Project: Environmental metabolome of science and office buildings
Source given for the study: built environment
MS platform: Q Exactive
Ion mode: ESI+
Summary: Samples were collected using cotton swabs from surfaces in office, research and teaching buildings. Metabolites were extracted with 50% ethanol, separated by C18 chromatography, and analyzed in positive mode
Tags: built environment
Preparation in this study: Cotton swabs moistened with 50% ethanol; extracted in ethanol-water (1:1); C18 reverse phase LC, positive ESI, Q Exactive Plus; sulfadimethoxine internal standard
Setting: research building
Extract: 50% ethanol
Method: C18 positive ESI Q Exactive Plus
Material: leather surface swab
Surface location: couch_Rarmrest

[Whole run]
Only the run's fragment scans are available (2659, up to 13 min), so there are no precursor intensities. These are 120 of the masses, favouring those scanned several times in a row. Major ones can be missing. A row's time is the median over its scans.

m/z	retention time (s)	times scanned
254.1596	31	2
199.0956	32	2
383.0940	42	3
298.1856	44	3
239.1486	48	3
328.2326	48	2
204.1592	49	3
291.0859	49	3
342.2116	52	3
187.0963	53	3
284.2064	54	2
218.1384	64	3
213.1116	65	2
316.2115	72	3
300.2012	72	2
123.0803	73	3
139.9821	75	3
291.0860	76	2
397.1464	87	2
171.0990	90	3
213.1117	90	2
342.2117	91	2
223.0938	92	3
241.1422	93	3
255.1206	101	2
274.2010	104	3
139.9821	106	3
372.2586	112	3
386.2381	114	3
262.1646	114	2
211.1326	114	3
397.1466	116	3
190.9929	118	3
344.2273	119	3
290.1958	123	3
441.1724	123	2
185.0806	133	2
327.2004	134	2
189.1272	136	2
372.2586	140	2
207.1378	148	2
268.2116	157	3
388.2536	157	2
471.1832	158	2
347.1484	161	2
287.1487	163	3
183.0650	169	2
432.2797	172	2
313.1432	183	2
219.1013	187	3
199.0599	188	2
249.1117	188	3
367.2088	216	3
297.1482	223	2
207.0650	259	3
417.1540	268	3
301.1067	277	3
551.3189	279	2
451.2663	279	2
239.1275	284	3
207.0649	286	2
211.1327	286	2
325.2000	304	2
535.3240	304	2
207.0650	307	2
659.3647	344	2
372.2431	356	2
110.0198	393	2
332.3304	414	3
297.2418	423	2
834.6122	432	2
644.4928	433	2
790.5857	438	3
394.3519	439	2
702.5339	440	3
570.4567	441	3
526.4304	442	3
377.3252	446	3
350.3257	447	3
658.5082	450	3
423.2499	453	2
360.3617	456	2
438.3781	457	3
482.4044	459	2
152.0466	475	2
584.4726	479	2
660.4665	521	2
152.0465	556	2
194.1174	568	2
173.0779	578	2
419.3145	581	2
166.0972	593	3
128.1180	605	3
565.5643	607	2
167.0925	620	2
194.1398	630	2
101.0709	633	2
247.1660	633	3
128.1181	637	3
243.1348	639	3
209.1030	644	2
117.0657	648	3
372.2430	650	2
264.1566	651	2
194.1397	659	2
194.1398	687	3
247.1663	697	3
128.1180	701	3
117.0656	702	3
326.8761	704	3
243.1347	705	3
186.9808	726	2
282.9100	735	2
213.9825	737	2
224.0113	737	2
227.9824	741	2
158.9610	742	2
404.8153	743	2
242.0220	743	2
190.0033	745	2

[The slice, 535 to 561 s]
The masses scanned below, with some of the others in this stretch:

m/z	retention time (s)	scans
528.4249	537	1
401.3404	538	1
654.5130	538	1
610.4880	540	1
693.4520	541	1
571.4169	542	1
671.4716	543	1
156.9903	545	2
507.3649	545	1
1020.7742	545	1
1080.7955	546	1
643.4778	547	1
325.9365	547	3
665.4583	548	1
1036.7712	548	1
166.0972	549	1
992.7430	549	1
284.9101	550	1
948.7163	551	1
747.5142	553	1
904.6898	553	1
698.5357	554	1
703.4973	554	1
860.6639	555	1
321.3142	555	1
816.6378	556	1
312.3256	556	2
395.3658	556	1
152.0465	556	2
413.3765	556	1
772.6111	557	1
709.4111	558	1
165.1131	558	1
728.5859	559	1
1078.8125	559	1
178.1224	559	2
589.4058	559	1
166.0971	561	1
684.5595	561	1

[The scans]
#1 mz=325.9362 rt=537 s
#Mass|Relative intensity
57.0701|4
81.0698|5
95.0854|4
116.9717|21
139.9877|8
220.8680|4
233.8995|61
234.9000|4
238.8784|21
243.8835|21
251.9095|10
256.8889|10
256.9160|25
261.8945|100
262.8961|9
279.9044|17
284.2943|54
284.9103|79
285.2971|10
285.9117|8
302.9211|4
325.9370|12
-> Likely inorganic or metal-containing ion.

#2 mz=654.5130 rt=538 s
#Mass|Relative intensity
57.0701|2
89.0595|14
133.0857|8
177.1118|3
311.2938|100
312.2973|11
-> [M+NH4]+ of C34H68O10; probably CCCCCCCCCCCCCCCCCC(=O)OCCOCCOCCOCCOCCOCCOCCOCCO or a near isomer. Class: Fatty Acyls.
Fragment ions:
- 311.2938: C20H39O2+

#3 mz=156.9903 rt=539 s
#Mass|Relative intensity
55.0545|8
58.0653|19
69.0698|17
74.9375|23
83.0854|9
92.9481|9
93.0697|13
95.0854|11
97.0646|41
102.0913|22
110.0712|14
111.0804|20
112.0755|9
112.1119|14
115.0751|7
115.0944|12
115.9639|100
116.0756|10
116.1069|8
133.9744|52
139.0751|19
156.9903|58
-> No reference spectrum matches. Formula: undetermined.

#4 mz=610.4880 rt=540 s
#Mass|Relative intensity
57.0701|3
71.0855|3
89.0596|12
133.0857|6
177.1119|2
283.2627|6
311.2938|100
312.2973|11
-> Tentatively CCCCCCCCCCCCCCCCCC(=O)OCCOCCOCCOCCOCCOCCOCCO or a related isomer (C32H64O9, [M+NH4]+).
Fragment ions:
- 311.2938: C20H39O2+
- 283.2627: C18H35O2+

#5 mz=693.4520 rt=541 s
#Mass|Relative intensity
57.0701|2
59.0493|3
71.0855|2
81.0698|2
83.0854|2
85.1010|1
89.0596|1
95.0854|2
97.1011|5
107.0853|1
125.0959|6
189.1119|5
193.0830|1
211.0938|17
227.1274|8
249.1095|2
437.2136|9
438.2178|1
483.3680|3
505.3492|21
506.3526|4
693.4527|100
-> Tentative composition C37H66NaO10+.
Fragment ions:
- 693.4527: C37H66NaO10+ (precursor)
- 505.3492: C28H50NaO6+
- 483.3680: C28H51O6+
- 437.2136: C21H34NaO8+
- 249.1095: C12H18NaO4+
- 227.1274: C12H19O4+
- 211.0938: C9H16NaO4+
- 193.0830: C9H14NaO3+
- 189.1119: C9H17O4+
- 125.0959: C8H13O+
- 107.0853: C8H11+
- 97.1011: C7H13+
- 95.0854: C7H11+
- 85.1010: C6H13+
- 83.0854: C6H11+
- 81.0698: C6H9+
- 71.0855: C5H11+
- 59.0493: C3H7O+
- 57.0701: C4H9+

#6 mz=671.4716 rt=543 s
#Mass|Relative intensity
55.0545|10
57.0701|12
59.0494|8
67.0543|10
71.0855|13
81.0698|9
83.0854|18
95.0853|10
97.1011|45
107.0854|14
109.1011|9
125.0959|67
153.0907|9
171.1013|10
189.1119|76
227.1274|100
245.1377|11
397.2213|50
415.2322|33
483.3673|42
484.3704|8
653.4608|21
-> Tentative composition C37H67O10+.
Fragment ions:
- 653.4608: C37H65O9+ (loss of H2O)
- 483.3673: C28H51O6+
- 415.2322: C21H35O8+
- 397.2213: C21H33O7+
- 245.1377: C12H21O5+
- 227.1274: C12H19O4+
- 189.1119: C9H17O4+
- 171.1013: C9H15O3+
- 153.0907: C9H13O2+
- 125.0959: C8H13O+
- 109.1011: C8H13+
- 107.0854: C8H11+
- 97.1011: C7H13+
- 95.0853: C7H11+
- 83.0854: C6H11+
- 81.0698: C6H9+
- 71.0855: C5H11+
- 67.0543: C5H7+
- 59.0494: C3H7O+
- 57.0701: C4H9+
- 55.0545: C4H7+

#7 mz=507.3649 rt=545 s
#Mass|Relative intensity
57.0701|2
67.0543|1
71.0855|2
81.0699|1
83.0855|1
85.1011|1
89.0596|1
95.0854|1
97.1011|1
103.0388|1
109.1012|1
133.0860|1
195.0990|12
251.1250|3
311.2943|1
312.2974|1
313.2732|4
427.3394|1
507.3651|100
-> Tentative composition C28H52NaO6+.
Fragment ions:
- 507.3651: C28H52NaO6+ (precursor)
- 427.3394: C23H48NaO5+ (loss of C5H4O)
- 313.2732: C19H37O3+
- 311.2943: C20H39O2+
- 251.1250: C12H20NaO4+
- 195.0990: C9H16NaO3+
- 109.1012: C8H13+
- 103.0388: C4H7O3+
- 97.1011: C7H13+
- 95.0854: C7H11+
- 85.1011: C6H13+
- 83.0855: C6H11+
- 81.0699: C6H9+
- 71.0855: C5H11+
- 67.0543: C5H7+
- 57.0701: C4H9+

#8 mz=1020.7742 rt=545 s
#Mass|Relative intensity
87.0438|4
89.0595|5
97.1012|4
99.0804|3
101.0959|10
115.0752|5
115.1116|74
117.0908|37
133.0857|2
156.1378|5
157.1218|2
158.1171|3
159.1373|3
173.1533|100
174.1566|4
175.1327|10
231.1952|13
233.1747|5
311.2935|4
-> Tentative composition C52H110NO17+.
Fragment ions:
- 311.2935: C20H39O2+
- 233.1747: C12H25O4+
- 231.1952: C13H27O3+
- 175.1327: C9H19O3+
- 173.1533: C10H21O2+
- 156.1378: C9H18NO+
- 117.0908: C6H13O2+
- 115.1116: C7H15O+
- 115.0752: C6H11O2+
- 101.0959: C6H13O+
- 89.0595: C4H9O2+
Chance of each structure for C52H106O17 [M+NH4]+:
- CCCCOCC(C)OCC(C)OCC(C)OCC(C)OCC(C)OCC(C)OCC(C)OCC(C)OCC(C)OCC(C)OCC(C)OCC(C)OCC(C)OCC(C)OCC(C)OCC(C)O: 0.31
- none of these: 0.69

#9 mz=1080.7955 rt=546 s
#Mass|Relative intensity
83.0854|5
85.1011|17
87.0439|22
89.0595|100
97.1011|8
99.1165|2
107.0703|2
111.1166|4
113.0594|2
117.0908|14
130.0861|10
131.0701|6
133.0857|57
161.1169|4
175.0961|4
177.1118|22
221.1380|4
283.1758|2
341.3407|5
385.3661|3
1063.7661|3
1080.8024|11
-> C54H114NO19+; most likely C54H110O19 as [M+NH4]+. No structure assigned. Class: Organooxygen compounds.
Fragment ions:
- 1080.8024: C54H114NO19+ (precursor)
- 341.3407: C22H45O2+
- 221.1380: C10H21O5+
- 177.1118: C8H17O4+
- 161.1169: C8H17O3+
- 133.0857: C6H13O3+
- 131.0701: C6H11O3+
- 117.0908: C6H13O2+
- 111.1166: C8H15+
- 97.1011: C7H13+
- 89.0595: C4H9O2+
- 87.0439: C4H7O2+
- 85.1011: C6H13+
- 83.0854: C6H11+
Chance of each structure for C54H110O19 [M+NH4]+:
- CCCCCCCCCCCCCCCCCCOCCOCCOCCOCCOCCOCCOCCOCCOCCOCCOCCOCCOCCOCCOCCOCCOCCOCCO: 0.48
- none of these: 0.52

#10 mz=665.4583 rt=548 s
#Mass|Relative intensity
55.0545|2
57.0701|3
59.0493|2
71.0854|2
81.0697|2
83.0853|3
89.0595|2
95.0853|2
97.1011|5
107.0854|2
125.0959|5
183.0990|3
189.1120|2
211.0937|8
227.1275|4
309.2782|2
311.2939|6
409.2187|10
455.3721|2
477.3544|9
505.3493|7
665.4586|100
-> Tentative composition C36H66NaO9+.
Fragment ions:
- 665.4586: C36H66NaO9+ (precursor)
- 505.3493: C28H50NaO6+
- 477.3544: C27H50NaO5+
- 455.3721: C27H51O5+
- 409.2187: C20H34NaO7+
- 311.2939: C20H39O2+
- 309.2782: C20H37O2+
- 227.1275: C12H19O4+
- 211.0937: C9H16NaO4+
- 189.1120: C9H17O4+
- 183.0990: C8H16NaO3+
- 125.0959: C8H13O+
- 107.0854: C8H11+
- 97.1011: C7H13+
- 95.0853: C7H11+
- 83.0853: C6H11+
- 81.0697: C6H9+
- 71.0854: C5H11+
- 59.0493: C3H7O+
- 57.0701: C4H9+
- 55.0545: C4H7+

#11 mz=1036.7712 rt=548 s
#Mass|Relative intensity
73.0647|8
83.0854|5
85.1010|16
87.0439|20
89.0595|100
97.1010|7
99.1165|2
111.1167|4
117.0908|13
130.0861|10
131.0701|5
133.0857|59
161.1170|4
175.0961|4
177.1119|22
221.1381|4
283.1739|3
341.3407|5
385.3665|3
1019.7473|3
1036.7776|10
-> C52H110NO18+; most likely C52H106O18 as [M+NH4]+. No structure assigned.
Fragment ions:
- 1036.7776: C52H110NO18+ (precursor)
- 341.3407: C22H45O2+
- 221.1381: C10H21O5+
- 177.1119: C8H17O4+
- 175.0961: C8H15O4+
- 133.0857: C6H13O3+
- 131.0701: C6H11O3+
- 117.0908: C6H13O2+
- 97.1010: C7H13+
- 89.0595: C4H9O2+
- 87.0439: C4H7O2+
- 85.1010: C6H13+
- 83.0854: C6H11+
- 73.0647: C4H9O+
Chance of each structure for C52H106O18 [M+NH4]+:
- CCCCCCCCCCCCCCCCCCOCCOCCOCCOCCOCCOCCOCCOCCOCCOCCOCCOCCOCCOCCOCCOCCOCCO: 0.48
- none of these: 0.52

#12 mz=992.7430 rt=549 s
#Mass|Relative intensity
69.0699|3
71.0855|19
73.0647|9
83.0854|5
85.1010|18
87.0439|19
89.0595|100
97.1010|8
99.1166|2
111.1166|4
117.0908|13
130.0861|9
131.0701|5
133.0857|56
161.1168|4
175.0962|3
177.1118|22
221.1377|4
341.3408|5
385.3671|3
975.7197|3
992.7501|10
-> Tentatively CCCCCCCCCCCCCCCCCCOCCOCCOCCOCCOCCOCCOCCOCCOCCOCCOCCOCCOCCOCCOCCOCCO or a related isomer (C50H102O17, [M+NH4]+).
Fragment ions:
- 992.7501: C50H106NO17+ (precursor)
- 341.3408: C22H45O2+
- 221.1377: C10H21O5+
- 177.1118: C8H17O4+
- 133.0857: C6H13O3+
- 131.0701: C6H11O3+
- 117.0908: C6H13O2+
- 111.1166: C8H15+
- 97.1010: C7H13+
- 89.0595: C4H9O2+
- 87.0439: C4H7O2+
- 85.1010: C6H13+
- 83.0854: C6H11+
- 73.0647: C4H9O+
- 71.0855: C5H11+

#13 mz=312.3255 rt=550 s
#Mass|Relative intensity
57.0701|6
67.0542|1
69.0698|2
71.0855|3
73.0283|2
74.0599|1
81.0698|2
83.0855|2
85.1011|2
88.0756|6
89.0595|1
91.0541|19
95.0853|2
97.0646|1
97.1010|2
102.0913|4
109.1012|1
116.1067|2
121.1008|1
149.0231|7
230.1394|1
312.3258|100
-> Ion formula C20H42NO+; adduct and structure open.

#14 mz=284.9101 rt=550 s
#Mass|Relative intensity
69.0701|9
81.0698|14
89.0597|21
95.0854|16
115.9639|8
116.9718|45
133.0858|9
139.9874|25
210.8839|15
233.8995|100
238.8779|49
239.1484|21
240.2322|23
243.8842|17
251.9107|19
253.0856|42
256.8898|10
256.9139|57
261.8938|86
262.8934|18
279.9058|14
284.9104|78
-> Likely inorganic or metal-containing ion.

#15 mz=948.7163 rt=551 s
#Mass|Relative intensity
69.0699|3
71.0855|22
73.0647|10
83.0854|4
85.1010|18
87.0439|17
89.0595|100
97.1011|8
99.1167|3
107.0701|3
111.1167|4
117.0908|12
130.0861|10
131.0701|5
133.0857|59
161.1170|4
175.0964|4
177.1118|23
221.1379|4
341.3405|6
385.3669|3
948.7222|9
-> C48H102NO16+; most likely C48H98O16 as [M+NH4]+. No structure assigned.
Fragment ions:
- 948.7222: C48H102NO16+ (precursor)
- 341.3405: C22H45O2+
- 221.1379: C10H21O5+
- 177.1118: C8H17O4+
- 133.0857: C6H13O3+
- 131.0701: C6H11O3+
- 117.0908: C6H13O2+
- 111.1167: C8H15+
- 97.1011: C7H13+
- 89.0595: C4H9O2+
- 87.0439: C4H7O2+
- 85.1010: C6H13+
- 83.0854: C6H11+
- 73.0647: C4H9O+
- 71.0855: C5H11+
Chance of each structure for C48H98O16 [M+NH4]+:
- CCCCCCCCCCCCCCCCCCOCCOCCOCCOCCOCCOCCOCCOCCOCCOCCOCCOCCOCCOCCOCCO: 0.48
- none of these: 0.52

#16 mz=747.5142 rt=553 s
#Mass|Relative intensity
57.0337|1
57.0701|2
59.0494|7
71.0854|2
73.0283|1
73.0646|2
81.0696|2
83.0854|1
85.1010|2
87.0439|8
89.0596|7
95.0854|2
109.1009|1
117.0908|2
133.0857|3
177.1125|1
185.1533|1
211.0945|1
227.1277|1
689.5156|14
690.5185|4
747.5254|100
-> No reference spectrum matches. Formula candidates: C38H77NaO10P+ 0.17. Fragments with one fitting formula: 133.0857 C6H13O3+, 117.0908 C6H13O2+, 109.1009 C8H13+, 95.0854 C7H11+, 89.0596 C4H9O2+, 87.0439 C4H7O2+, 85.1010 C6H13+, 83.0854 C6H11+, 81.0696 C6H9+, 73.0646 C4H9O+, 73.0283 C3H5O2+, 71.0854 C5H11+, 59.0494 C3H7O+, 57.0701 C4H9+, 57.0337 C3H5O+. Possible markers: 133.0857 (polyethylene glycol unit), 89.0596 (polyethylene glycol unit).

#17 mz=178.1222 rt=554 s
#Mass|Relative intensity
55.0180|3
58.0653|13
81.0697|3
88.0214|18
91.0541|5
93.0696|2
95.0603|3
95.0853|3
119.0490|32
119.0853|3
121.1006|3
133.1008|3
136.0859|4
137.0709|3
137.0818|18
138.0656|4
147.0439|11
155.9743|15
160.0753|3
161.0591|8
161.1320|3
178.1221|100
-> Tentative composition C11H16NO+.

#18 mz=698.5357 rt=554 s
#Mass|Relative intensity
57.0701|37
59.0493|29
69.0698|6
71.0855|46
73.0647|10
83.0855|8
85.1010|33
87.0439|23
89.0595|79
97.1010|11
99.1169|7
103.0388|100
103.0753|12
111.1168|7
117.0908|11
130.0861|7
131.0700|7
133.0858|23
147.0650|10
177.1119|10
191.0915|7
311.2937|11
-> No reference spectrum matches. Formula: undetermined. Fragments with one fitting formula: 147.0650 C6H11O4+, 133.0858 C6H13O3+, 131.0700 C6H11O3+, 130.0861 C6H12NO2+, 117.0908 C6H13O2+, 111.1168 C8H15+, 103.0753 C5H11O2+, 103.0388 C4H7O3+, 99.1169 C7H15+, 97.1010 C7H13+, 89.0595 C4H9O2+, 87.0439 C4H7O2+, 85.1010 C6H13+, 83.0855 C6H11+, 73.0647 C4H9O+, 71.0855 C5H11+, 69.0698 C5H9+, 59.0493 C3H7O+, 57.0701 C4H9+. Possible markers: 133.0858 (polyethylene glycol unit), 89.0595 (polyethylene glycol unit).

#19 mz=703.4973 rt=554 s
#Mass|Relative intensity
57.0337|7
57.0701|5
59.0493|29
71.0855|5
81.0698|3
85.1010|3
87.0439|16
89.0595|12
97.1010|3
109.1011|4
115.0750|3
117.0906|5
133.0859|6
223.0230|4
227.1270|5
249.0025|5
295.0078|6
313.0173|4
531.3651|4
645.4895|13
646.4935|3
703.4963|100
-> C36H72NaO11+; most likely C36H72O11 as [M+Na]+. No structure assigned. This ion alone may not settle the call.
Fragment ions:
- 703.4963: C36H72NaO11+ (precursor)
- 645.4895: C34H70NaO9+ (loss of C2H2O2)
- 227.1270: C12H19O4+
- 133.0859: C6H13O3+
- 117.0906: C6H13O2+
- 115.0750: C6H11O2+
- 109.1011: C8H13+
- 97.1010: C7H13+
- 89.0595: C4H9O2+
- 87.0439: C4H7O2+
- 85.1010: C6H13+
- 81.0698: C6H9+
- 71.0855: C5H11+
- 59.0493: C3H7O+
- 57.0701: C4H9+
- 57.0337: C3H5O+

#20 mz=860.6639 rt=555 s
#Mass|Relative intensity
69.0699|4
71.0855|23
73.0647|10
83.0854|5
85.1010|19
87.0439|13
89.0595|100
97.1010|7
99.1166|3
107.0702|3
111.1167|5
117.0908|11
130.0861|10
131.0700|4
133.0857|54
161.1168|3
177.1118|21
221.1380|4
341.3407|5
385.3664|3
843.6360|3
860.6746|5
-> C44H94NO14+; most likely C44H90O14 as [M+NH4]+. No structure assigned.
Fragment ions:
- 860.6746: C44H94NO14+ (precursor)
- 341.3407: C22H45O2+
- 221.1380: C10H21O5+
- 177.1118: C8H17O4+
- 133.0857: C6H13O3+
- 131.0700: C6H11O3+
- 117.0908: C6H13O2+
- 111.1167: C8H15+
- 97.1010: C7H13+
- 89.0595: C4H9O2+
- 87.0439: C4H7O2+
- 85.1010: C6H13+
- 83.0854: C6H11+
- 73.0647: C4H9O+
- 71.0855: C5H11+
Chance of each structure for C44H90O14 [M+NH4]+:
- CCCCCCCCCCCCCCCCCCOCCOCCOCCOCCOCCOCCOCCOCCOCCOCCOCCOCCOCCO: 0.51
- none of these: 0.49

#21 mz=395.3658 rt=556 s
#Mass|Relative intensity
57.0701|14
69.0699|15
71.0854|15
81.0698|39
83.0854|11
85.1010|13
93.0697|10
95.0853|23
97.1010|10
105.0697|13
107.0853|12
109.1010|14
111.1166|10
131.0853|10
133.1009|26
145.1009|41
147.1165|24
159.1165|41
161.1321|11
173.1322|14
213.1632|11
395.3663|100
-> C29H47+; most likely C29H50O2 as [M+H-2H2O]+. No structure assigned. Class: Steroids and steroid derivatives.
Fragment ions:
- 395.3663: C29H47+ (precursor)
- 213.1632: C16H21+
- 173.1322: C13H17+
- 161.1321: C12H17+
- 159.1165: C12H15+
- 147.1165: C11H15+
- 145.1009: C11H13+
- 133.1009: C10H13+
- 131.0853: C10H11+
- 111.1166: C8H15+
- 109.1010: C8H13+
- 107.0853: C8H11+
- 105.0697: C8H9+
- 97.1010: C7H13+
- 95.0853: C7H11+
- 93.0697: C7H9+
- 85.1010: C6H13+
- 83.0854: C6H11+
- 81.0698: C6H9+
- 71.0854: C5H11+
- 69.0699: C5H9+
- 57.0701: C4H9+

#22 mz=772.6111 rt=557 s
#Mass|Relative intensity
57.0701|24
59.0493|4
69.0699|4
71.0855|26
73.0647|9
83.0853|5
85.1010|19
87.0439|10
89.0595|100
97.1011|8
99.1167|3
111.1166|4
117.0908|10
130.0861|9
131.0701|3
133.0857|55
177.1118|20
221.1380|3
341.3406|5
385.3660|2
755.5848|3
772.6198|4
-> Tentatively CCCCCCCCCCCCCCCCCCOCCOCCOCCOCCOCCOCCOCCOCCOCCOCCOCCO or a related isomer (C40H82O12, [M+NH4]+). Class: Organooxygen compounds.
Fragment ions:
- 772.6198: C40H86NO12+ (precursor)
- 341.3406: C22H45O2+
- 177.1118: C8H17O4+
- 133.0857: C6H13O3+
- 117.0908: C6H13O2+
- 111.1166: C8H15+
- 97.1011: C7H13+
- 89.0595: C4H9O2+
- 87.0439: C4H7O2+
- 85.1010: C6H13+
- 83.0853: C6H11+
- 73.0647: C4H9O+
- 71.0855: C5H11+
- 69.0699: C5H9+
- 59.0493: C3H7O+
- 57.0701: C4H9+

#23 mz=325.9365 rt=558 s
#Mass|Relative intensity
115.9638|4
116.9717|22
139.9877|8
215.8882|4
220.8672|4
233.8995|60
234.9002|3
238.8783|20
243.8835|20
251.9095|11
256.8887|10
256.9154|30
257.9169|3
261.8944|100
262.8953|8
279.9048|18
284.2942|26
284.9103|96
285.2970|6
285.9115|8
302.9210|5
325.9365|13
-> Likely inorganic or metal-containing ion.

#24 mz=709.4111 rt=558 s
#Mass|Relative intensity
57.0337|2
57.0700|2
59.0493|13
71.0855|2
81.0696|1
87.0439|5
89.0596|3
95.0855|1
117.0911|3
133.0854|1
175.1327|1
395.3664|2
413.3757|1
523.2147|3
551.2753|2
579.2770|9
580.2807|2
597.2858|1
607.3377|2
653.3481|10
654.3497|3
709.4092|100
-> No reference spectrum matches. Formula: undetermined. Mass differences fit C4H8 to 653.3481. Fragments with one fitting formula: 133.0854 C6H13O3+, 117.0911 C6H13O2+, 95.0855 C7H11+, 89.0596 C4H9O2+, 87.0439 C4H7O2+, 81.0696 C6H9+, 71.0855 C5H11+, 59.0493 C3H7O+, 57.0700 C4H9+, 57.0337 C3H5O+. Possible markers: 89.0596 (polyethylene glycol unit).

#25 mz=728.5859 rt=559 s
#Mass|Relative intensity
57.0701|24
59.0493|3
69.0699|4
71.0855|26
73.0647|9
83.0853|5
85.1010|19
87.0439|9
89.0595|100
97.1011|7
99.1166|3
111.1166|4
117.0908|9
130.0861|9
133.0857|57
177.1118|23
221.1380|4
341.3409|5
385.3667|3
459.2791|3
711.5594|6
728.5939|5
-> Tentatively CCCCCCCCCCCCCCCCCCOCCOCCOCCOCCOCCOCCOCCOCCOCCOCCO or a related isomer (C38H78O11, [M+NH4]+). Class: Organooxygen compounds.
Fragment ions:
- 728.5939: C38H82NO11+ (precursor)
- 711.5594: C38H79O11+ (loss of NH3)
- 341.3409: C22H45O2+
- 117.0908: C6H13O2+
- 111.1166: C8H15+
- 97.1011: C7H13+
- 87.0439: C4H7O2+
- 85.1010: C6H13+
- 83.0853: C6H11+
- 73.0647: C4H9O+
- 71.0855: C5H11+
- 69.0699: C5H9+
- 57.0701: C4H9+

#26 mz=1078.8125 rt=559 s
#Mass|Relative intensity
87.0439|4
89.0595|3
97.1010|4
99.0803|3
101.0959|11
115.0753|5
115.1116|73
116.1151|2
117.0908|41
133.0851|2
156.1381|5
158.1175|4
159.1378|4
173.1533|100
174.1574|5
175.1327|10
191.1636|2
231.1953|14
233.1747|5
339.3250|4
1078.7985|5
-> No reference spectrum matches. Formula: undetermined. Fragments with one fitting formula: 173.1533 C10H21O2+, 117.0908 C6H13O2+, 115.1116 C7H15O+, 115.0753 C6H11O2+, 101.0959 C6H13O+.

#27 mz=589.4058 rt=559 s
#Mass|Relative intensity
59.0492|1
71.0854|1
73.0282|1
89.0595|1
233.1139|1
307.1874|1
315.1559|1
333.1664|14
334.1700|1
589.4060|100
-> Tentative composition C33H58NaO7+. This ion alone may not settle the call.
Fragment ions:
- 589.4060: C33H58NaO7+ (precursor)
- 333.1664: C17H26NaO5+
- 315.1559: C17H24NaO4+
- 307.1874: C16H28NaO4+
- 233.1139: C12H18NaO3+
- 73.0282: C3H5O2+
- 71.0854: C5H11+
- 59.0492: C3H7O+

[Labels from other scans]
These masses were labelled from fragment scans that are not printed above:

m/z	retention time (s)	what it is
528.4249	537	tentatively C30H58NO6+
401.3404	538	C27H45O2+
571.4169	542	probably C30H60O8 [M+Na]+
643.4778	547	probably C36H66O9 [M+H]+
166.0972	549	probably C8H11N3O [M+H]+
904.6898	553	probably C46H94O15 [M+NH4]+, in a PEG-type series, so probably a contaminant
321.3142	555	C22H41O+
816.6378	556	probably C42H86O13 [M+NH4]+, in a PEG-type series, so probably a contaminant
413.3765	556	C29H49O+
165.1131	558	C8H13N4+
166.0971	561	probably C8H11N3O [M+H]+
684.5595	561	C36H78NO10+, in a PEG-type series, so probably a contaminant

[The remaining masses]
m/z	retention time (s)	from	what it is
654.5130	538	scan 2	likely CCCCCCCCCCCCCCCCCC(=O)OCCOCCOCCOCCOCCOCCOCCOCCO or an isomer, C34H68O10 [M+NH4]+, usually a lab contaminant
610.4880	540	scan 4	tentatively CCCCCCCCCCCCCCCCCC(=O)OCCOCCOCCOCCOCCOCCOCCO or an isomer, C32H64O9 [M+NH4]+, usually a lab contaminant
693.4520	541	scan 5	tentatively C37H66NaO10+
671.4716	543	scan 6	tentatively C37H67O10+
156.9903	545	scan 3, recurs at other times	unassigned (perhaps background, or a peak's tail)
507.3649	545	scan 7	tentatively C28H52NaO6+
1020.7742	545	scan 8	tentatively C52H110NO17+
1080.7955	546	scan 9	probably C54H110O19 [M+NH4]+, in a PEG-type series, so probably a contaminant
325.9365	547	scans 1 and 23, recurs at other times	probably an inorganic or metal-containing ion (perhaps background, or a peak's tail)
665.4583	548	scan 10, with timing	probably [M+Na]+ of the molecule that gives 643.4778 (C36H66O9)
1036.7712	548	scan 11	probably C52H106O18 [M+NH4]+, in a PEG-type series, so probably a contaminant
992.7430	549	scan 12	tentatively CCCCCCCCCCCCCCCCCCOCCOCCOCCOCCOCCOCCOCCOCCOCCOCCOCCOCCOCCOCCOCCOCCO or an isomer, C50H102O17 [M+NH4]+, usually a lab contaminant
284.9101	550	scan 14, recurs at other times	probably an inorganic or metal-containing ion (perhaps background, or a peak's tail)
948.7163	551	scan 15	probably C48H98O16 [M+NH4]+, in a PEG-type series, so probably a contaminant
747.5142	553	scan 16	unassigned
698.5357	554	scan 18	unassigned
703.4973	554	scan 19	probably C36H72O11 [M+Na]+
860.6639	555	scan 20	probably C44H90O14 [M+NH4]+, in a PEG-type series, so probably a contaminant
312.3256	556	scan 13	probably C20H42NO+
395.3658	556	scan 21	probably C29H50O2 [M+H-2H2O]+
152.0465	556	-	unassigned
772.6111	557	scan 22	tentatively CCCCCCCCCCCCCCCCCCOCCOCCOCCOCCOCCOCCOCCOCCOCCOCCOCCO or an isomer, C40H82O12 [M+NH4]+, usually a lab contaminant
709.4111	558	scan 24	unassigned
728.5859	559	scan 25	tentatively CCCCCCCCCCCCCCCCCCOCCOCCOCCOCCOCCOCCOCCOCCOCCOCCO or an isomer, C38H78O11 [M+NH4]+, usually a lab contaminant
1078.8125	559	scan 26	unassigned
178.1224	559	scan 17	tentatively C11H16NO+
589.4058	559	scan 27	tentatively C33H58NaO7+

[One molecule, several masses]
- At 547 s, 2 masses probably come from one molecule, C36H66O9: 643.4778 [M+H]+ and 665.4583 [M+Na]+.